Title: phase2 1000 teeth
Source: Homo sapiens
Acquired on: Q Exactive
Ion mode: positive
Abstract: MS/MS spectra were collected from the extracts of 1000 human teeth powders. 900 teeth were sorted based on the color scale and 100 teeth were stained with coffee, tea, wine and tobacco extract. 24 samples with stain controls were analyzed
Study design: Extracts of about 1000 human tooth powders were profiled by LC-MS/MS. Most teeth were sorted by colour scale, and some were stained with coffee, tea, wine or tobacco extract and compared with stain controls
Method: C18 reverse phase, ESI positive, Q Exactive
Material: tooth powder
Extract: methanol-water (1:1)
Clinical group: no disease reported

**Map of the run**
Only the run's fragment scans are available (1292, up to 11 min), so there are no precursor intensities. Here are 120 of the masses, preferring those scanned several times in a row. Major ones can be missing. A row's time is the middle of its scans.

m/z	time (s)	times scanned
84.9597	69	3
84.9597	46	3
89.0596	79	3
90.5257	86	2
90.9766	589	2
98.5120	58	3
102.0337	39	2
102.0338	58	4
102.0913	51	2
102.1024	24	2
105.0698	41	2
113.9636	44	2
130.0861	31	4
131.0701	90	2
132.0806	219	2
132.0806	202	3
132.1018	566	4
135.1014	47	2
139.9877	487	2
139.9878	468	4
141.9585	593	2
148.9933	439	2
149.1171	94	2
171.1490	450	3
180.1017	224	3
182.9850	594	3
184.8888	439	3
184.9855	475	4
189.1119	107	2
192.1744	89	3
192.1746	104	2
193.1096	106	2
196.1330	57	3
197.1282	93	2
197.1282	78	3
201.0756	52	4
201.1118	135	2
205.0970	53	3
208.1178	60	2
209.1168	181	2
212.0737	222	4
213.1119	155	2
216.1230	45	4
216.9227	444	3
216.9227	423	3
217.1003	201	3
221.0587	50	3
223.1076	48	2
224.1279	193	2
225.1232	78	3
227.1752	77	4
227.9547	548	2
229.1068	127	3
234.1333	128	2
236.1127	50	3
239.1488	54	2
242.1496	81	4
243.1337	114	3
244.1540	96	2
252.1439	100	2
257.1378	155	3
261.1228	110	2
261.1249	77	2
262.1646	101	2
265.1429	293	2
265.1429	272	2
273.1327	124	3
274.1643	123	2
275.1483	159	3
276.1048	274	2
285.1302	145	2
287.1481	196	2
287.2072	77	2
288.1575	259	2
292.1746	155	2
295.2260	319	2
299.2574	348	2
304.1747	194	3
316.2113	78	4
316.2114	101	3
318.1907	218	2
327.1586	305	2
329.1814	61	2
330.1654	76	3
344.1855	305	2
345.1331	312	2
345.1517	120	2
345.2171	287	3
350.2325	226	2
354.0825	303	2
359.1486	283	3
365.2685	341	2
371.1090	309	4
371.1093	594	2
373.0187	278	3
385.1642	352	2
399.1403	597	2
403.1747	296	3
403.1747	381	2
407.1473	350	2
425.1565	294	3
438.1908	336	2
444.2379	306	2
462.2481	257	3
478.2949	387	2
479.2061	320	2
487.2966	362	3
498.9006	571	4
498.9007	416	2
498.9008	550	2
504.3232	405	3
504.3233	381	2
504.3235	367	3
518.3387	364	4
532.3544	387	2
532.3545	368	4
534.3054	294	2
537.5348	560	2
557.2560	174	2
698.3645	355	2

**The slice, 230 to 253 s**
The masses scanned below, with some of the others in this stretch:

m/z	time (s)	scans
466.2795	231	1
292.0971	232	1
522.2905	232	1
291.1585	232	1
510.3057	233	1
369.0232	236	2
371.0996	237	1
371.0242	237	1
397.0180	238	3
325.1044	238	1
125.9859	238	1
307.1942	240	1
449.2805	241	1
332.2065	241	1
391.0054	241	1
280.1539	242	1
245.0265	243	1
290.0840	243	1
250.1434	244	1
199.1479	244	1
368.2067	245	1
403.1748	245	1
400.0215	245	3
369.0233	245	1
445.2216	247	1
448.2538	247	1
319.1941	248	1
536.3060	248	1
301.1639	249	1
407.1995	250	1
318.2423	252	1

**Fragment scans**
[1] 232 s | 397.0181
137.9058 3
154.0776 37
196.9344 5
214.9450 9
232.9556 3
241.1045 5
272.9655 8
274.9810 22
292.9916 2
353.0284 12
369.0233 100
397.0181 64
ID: Losses from the precursor: CO to 369.0233, CO2 to 353.0284. Candidate ion formulas, none certain: C19H14BrN2O3+, score 0.27. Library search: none.

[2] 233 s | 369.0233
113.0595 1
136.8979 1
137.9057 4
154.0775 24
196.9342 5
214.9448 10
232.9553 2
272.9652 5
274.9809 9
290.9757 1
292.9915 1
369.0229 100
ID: Reads as inorganic or metal-containing ion.

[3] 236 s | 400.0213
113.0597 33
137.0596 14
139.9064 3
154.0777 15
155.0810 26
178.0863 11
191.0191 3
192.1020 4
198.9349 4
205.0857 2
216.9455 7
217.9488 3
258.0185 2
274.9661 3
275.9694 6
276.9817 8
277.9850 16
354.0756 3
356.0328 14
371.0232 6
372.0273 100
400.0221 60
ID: Losses from the precursor: CO to 372.0273, CO2 to 356.0328. Fragments with one fitting formula: 155.0810 C7H11N2O2+, 137.0596 C8H9O2+, 113.0597 C6H9O2+. Formula: undetermined. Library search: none.

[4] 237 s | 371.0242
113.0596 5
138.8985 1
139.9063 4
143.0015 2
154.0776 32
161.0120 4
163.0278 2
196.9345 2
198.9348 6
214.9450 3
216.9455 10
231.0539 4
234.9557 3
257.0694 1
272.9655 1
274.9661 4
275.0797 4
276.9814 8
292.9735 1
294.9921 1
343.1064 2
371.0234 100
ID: Reads as inorganic or metal-containing ion.

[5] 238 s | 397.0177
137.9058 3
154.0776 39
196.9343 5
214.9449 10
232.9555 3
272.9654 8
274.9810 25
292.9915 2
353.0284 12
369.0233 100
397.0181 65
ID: Losses from the precursor: CO to 369.0233, CO2 to 353.0284. Candidate ion formulas, none certain: C19H14BrN2O3+, score 0.47. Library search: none.

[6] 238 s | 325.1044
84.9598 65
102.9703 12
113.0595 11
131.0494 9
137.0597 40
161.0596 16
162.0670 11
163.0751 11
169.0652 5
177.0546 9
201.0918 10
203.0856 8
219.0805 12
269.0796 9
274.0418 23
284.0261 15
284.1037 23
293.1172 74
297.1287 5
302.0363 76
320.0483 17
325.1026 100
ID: Tentative composition C17H18NaO5+. This scan alone may not settle the call.

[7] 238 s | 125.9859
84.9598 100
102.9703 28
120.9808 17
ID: Reads as calcium adduct ion (CaC3H4NO2+).

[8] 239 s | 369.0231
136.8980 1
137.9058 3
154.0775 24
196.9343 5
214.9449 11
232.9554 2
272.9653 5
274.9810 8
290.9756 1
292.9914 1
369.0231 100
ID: Reads as inorganic or metal-containing ion.

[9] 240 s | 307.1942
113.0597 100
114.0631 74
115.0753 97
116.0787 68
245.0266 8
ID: Tentative composition C14H28NO6+. What was isolated is the M+1 isotope of that ion.

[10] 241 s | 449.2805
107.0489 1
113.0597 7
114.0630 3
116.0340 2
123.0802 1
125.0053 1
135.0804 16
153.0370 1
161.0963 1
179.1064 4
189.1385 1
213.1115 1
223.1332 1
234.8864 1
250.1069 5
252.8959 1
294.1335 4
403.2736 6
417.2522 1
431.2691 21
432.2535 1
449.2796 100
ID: Losses from the precursor: H2O to 431.2691. Candidate ion formulas, none certain: C28H37N2O3+, score 0.55. If right, neutral C28H36N2O3, [M+H]+. Under C28H37N2O3+: fragments: 432.2535 C28H34NO3+, 431.2691 C28H35N2O2+, 417.2522 C27H33N2O2+, 403.2736 C27H35N2O+, 223.1332 C13H19O3+, 189.1385 C12H17N2+, 179.1064 C11H15O2+, 161.0963 C11H13O+, 135.0804 C9H11O+, 123.0802 C8H11O+, 116.0340 C4H6NO3+, 113.0597 C6H9O2+. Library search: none.

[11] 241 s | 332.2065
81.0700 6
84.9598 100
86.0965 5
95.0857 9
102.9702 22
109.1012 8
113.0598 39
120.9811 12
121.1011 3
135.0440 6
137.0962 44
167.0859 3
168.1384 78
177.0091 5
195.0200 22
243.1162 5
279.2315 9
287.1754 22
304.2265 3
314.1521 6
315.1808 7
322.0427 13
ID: Tentative composition C16H30NO6+. This scan alone may not settle the call.

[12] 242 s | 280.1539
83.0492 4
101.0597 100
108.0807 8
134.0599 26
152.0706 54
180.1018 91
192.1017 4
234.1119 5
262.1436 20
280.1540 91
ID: Ion formula C15H22NO4+; adduct and structure open.
Fragment ions: 101.0597 C5H9O2+ | 108.0807 C7H10N+ | 134.0599 C8H8NO+ | 152.0706 C8H10NO2+ | 180.1018 C10H14NO2+ | 234.1119 C13H16NO3+ (C2H6O lost) | 262.1436 C15H20NO3+ (H2O lost) | 280.1540 C15H22NO4+ precursor

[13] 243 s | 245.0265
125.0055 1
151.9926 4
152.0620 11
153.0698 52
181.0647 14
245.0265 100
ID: Tentative composition C13H9O3S+.
Fragment ions: 152.0620 C12H8+• | 153.0698 C12H9+ (CO3S lost) | 181.0647 C13H9O+ (O2S lost) | 245.0265 C13H9O3S+ precursor

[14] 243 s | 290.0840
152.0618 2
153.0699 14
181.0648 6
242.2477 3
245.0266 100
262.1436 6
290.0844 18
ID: Tentative composition C15H16NO3S+. Likely class: Benzene and substituted derivatives.
Fragment ions: 153.0699 C12H9+ | 181.0648 C13H9O+ | 245.0266 C13H9O3S+ (C2H7N lost) | 290.0844 C15H16NO3S+ precursor

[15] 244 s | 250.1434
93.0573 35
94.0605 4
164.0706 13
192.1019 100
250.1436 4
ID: Ion formula C14H20NO3+; adduct and structure open.
Fragment ions: 93.0573 C6H7N+• | 164.0706 C9H10NO2+ (C5H10O lost) | 192.1019 C11H14NO2+ (C3H6O lost) | 250.1436 C14H20NO3+ precursor

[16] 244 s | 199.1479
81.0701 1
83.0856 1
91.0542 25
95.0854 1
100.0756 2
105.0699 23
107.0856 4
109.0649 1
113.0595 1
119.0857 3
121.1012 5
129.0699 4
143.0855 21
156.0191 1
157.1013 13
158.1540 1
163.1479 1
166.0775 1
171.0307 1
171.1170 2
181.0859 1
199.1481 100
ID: Tentative composition C15H19+. Possibly formed in the source.
Fragment ions: 81.0701 C6H9+ | 83.0856 C6H11+ | 91.0542 C7H7+ | 95.0854 C7H11+ | 105.0699 C8H9+ (C7H10 lost) | 107.0856 C8H11+ (C7H8 lost) | 119.0857 C9H11+ (C6H8 lost) | 121.1012 C9H13+ (C6H6 lost) | 129.0699 C10H9+ (C5H10 lost) | 143.0855 C11H11+ (C4H8 lost) | 157.1013 C12H13+ (C3H6 lost) | 171.1170 C13H15+ (C2H4 lost) | 199.1481 C15H19+ precursor

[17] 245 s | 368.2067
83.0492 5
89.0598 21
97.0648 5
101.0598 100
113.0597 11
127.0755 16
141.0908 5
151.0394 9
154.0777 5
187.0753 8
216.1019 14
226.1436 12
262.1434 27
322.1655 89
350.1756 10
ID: Tentative composition C19H30NO6+.
Fragment ions: 83.0492 C5H7O+ | 89.0598 C4H9O2+ | 97.0648 C6H9O+ | 101.0598 C5H9O2+ | 113.0597 C6H9O2+ | 127.0755 C7H11O2+ | 141.0908 C8H13O2+ | 151.0394 C8H7O3+ | 187.0753 C12H11O2+ | 226.1436 C12H20NO3+ | 262.1434 C15H20NO3+ | 322.1655 C17H24NO5+ (C2H6O lost)

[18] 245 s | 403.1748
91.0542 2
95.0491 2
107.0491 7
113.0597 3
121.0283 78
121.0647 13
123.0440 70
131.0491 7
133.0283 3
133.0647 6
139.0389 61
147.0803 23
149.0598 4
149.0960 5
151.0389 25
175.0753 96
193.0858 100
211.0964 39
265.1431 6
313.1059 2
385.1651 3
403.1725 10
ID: Likely formula C22H26O7 ([M+H]+, ion C22H27O7+). Likely class: Benzene and substituted derivatives.
Fragment ions: 107.0491 C7H7O+ | 121.0283 C7H5O2+ | 121.0647 C8H9O+ | 123.0440 C7H7O2+ | 131.0491 C9H7O+ | 133.0647 C9H9O+ | 139.0389 C7H7O3+ | 147.0803 C10H11O+ | 149.0960 C10H13O+ | 151.0389 C8H7O3+ | 175.0753 C11H11O2+ | 193.0858 C11H13O3+ | 211.0964 C11H15O4+ | 265.1431 C15H21O4+ | 403.1725 C22H27O7+ precursor

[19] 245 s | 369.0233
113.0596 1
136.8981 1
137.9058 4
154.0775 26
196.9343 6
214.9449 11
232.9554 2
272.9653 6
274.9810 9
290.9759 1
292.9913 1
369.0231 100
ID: Reads as inorganic or metal-containing ion.

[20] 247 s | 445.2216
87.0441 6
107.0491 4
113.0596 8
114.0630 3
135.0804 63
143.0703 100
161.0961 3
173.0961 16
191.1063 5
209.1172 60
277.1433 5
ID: Likely formula C25H32O7 ([M+H]+, ion C25H33O7+). Likely class: Benzene and substituted derivatives.
Ranked candidates for C25H32O7 [M+H]+: C=C(C)C(=O)OCC(O)COc1ccc(C(C)(C)c2ccc(OCC(O)CO)cc2)cc1 (in silico) 19% | CC=CC(=O)OCC(O)COc1ccc(C(C)(C)c2ccc(OCC(O)CO)cc2)cc1 (in silico) 3% | none of these 78%
Fragment ions: 87.0441 C4H7O2+ | 107.0491 C7H7O+ | 113.0596 C6H9O2+ | 135.0804 C9H11O+ | 143.0703 C7H11O3+ | 173.0961 C12H13O+ | 191.1063 C12H15O2+ | 209.1172 C12H17O3+ | 277.1433 C16H21O4+

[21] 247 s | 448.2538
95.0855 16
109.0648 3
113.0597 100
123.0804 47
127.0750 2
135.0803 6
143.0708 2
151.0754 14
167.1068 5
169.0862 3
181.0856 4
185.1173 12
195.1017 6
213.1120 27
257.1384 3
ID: Likely formula C21H34O9 ([M+NH4]+, ion C21H38NO9+). Likely class: Carboxylic acids and derivatives.
Fragment ions: 95.0855 C7H11+ | 113.0597 C6H9O2+ | 123.0804 C8H11O+ | 135.0803 C9H11O+ | 151.0754 C9H11O2+ | 167.1068 C10H15O2+ | 181.0856 C10H13O3+ | 185.1173 C10H17O3+ | 195.1017 C11H15O3+ | 213.1120 C11H17O4+

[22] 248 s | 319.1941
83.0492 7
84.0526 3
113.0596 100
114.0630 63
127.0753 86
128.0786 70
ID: Tentative composition C15H28NO6+. What was isolated is the M+1 isotope of that ion.

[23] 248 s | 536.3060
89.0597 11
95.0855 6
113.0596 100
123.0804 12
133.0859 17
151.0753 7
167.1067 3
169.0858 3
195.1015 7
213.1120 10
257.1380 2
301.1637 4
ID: Likely formula C25H42O11 ([M+NH4]+, ion C25H46NO11+). Likely class: Carboxylic acids and derivatives.
Fragment ions: 89.0597 C4H9O2+ | 95.0855 C7H11+ | 113.0596 C6H9O2+ | 123.0804 C8H11O+ | 133.0859 C6H13O3+ | 151.0753 C9H11O2+ | 195.1015 C11H15O3+ | 213.1120 C11H17O4+ | 301.1637 C15H25O6+

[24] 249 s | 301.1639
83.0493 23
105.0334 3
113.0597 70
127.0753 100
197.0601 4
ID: Likely formula C15H24O6 ([M+H]+, ion C15H25O6+).
Ranked candidates for C15H24O6 [M+H]+: C=C(C)C(=O)OCCOCCOCCOC(=O)C(C)=CC (in silico) 20% | none of these 80%
Fragment ions: 83.0493 C5H7O+ | 113.0597 C6H9O2+ | 127.0753 C7H11O2+

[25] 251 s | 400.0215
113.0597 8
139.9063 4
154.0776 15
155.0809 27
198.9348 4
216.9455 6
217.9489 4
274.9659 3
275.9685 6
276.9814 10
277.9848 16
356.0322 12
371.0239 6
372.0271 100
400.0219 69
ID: Losses from the precursor: CO to 372.0271, CO2 to 356.0322. Fragments with one fitting formula: 155.0809 C7H11N2O2+, 113.0597 C6H9O2+. Formula: undetermined. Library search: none.

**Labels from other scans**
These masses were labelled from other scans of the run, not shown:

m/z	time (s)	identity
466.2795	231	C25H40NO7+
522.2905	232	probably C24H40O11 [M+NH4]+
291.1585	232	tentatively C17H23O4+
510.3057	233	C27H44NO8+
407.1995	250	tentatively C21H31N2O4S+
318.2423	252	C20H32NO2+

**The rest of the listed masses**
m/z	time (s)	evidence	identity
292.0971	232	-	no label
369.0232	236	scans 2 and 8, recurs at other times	probably an inorganic or metal-containing ion (perhaps background, or a peak's tail)
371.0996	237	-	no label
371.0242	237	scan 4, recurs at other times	probably an inorganic or metal-containing ion (perhaps background, or a peak's tail)
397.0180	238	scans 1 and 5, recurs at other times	no label (perhaps background, or a peak's tail)
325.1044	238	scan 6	tentatively C17H18NaO5+
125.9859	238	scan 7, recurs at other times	probably a calcium adduct ion (perhaps background, or a peak's tail)
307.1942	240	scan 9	perhaps an isotope peak of C14H28NO6+
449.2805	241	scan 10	no label
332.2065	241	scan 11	tentatively C16H30NO6+
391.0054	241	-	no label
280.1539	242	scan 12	C15H22NO4+
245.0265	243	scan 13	tentatively C13H9O3S+
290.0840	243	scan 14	tentatively C15H16NO3S+
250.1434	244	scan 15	C14H20NO3+
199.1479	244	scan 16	tentatively C15H19+
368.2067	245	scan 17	tentatively C19H30NO6+
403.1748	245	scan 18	probably C22H26O7 [M+H]+
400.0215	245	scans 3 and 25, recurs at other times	no label (perhaps background, or a peak's tail)
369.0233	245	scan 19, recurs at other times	probably an inorganic or metal-containing ion (perhaps background, or a peak's tail)
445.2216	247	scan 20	probably C25H32O7 [M+H]+
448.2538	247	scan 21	probably C21H34O9 [M+NH4]+
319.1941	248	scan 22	perhaps an isotope peak of C15H28NO6+
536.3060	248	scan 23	probably C25H42O11 [M+NH4]+
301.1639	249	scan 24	probably C15H24O6 [M+H]+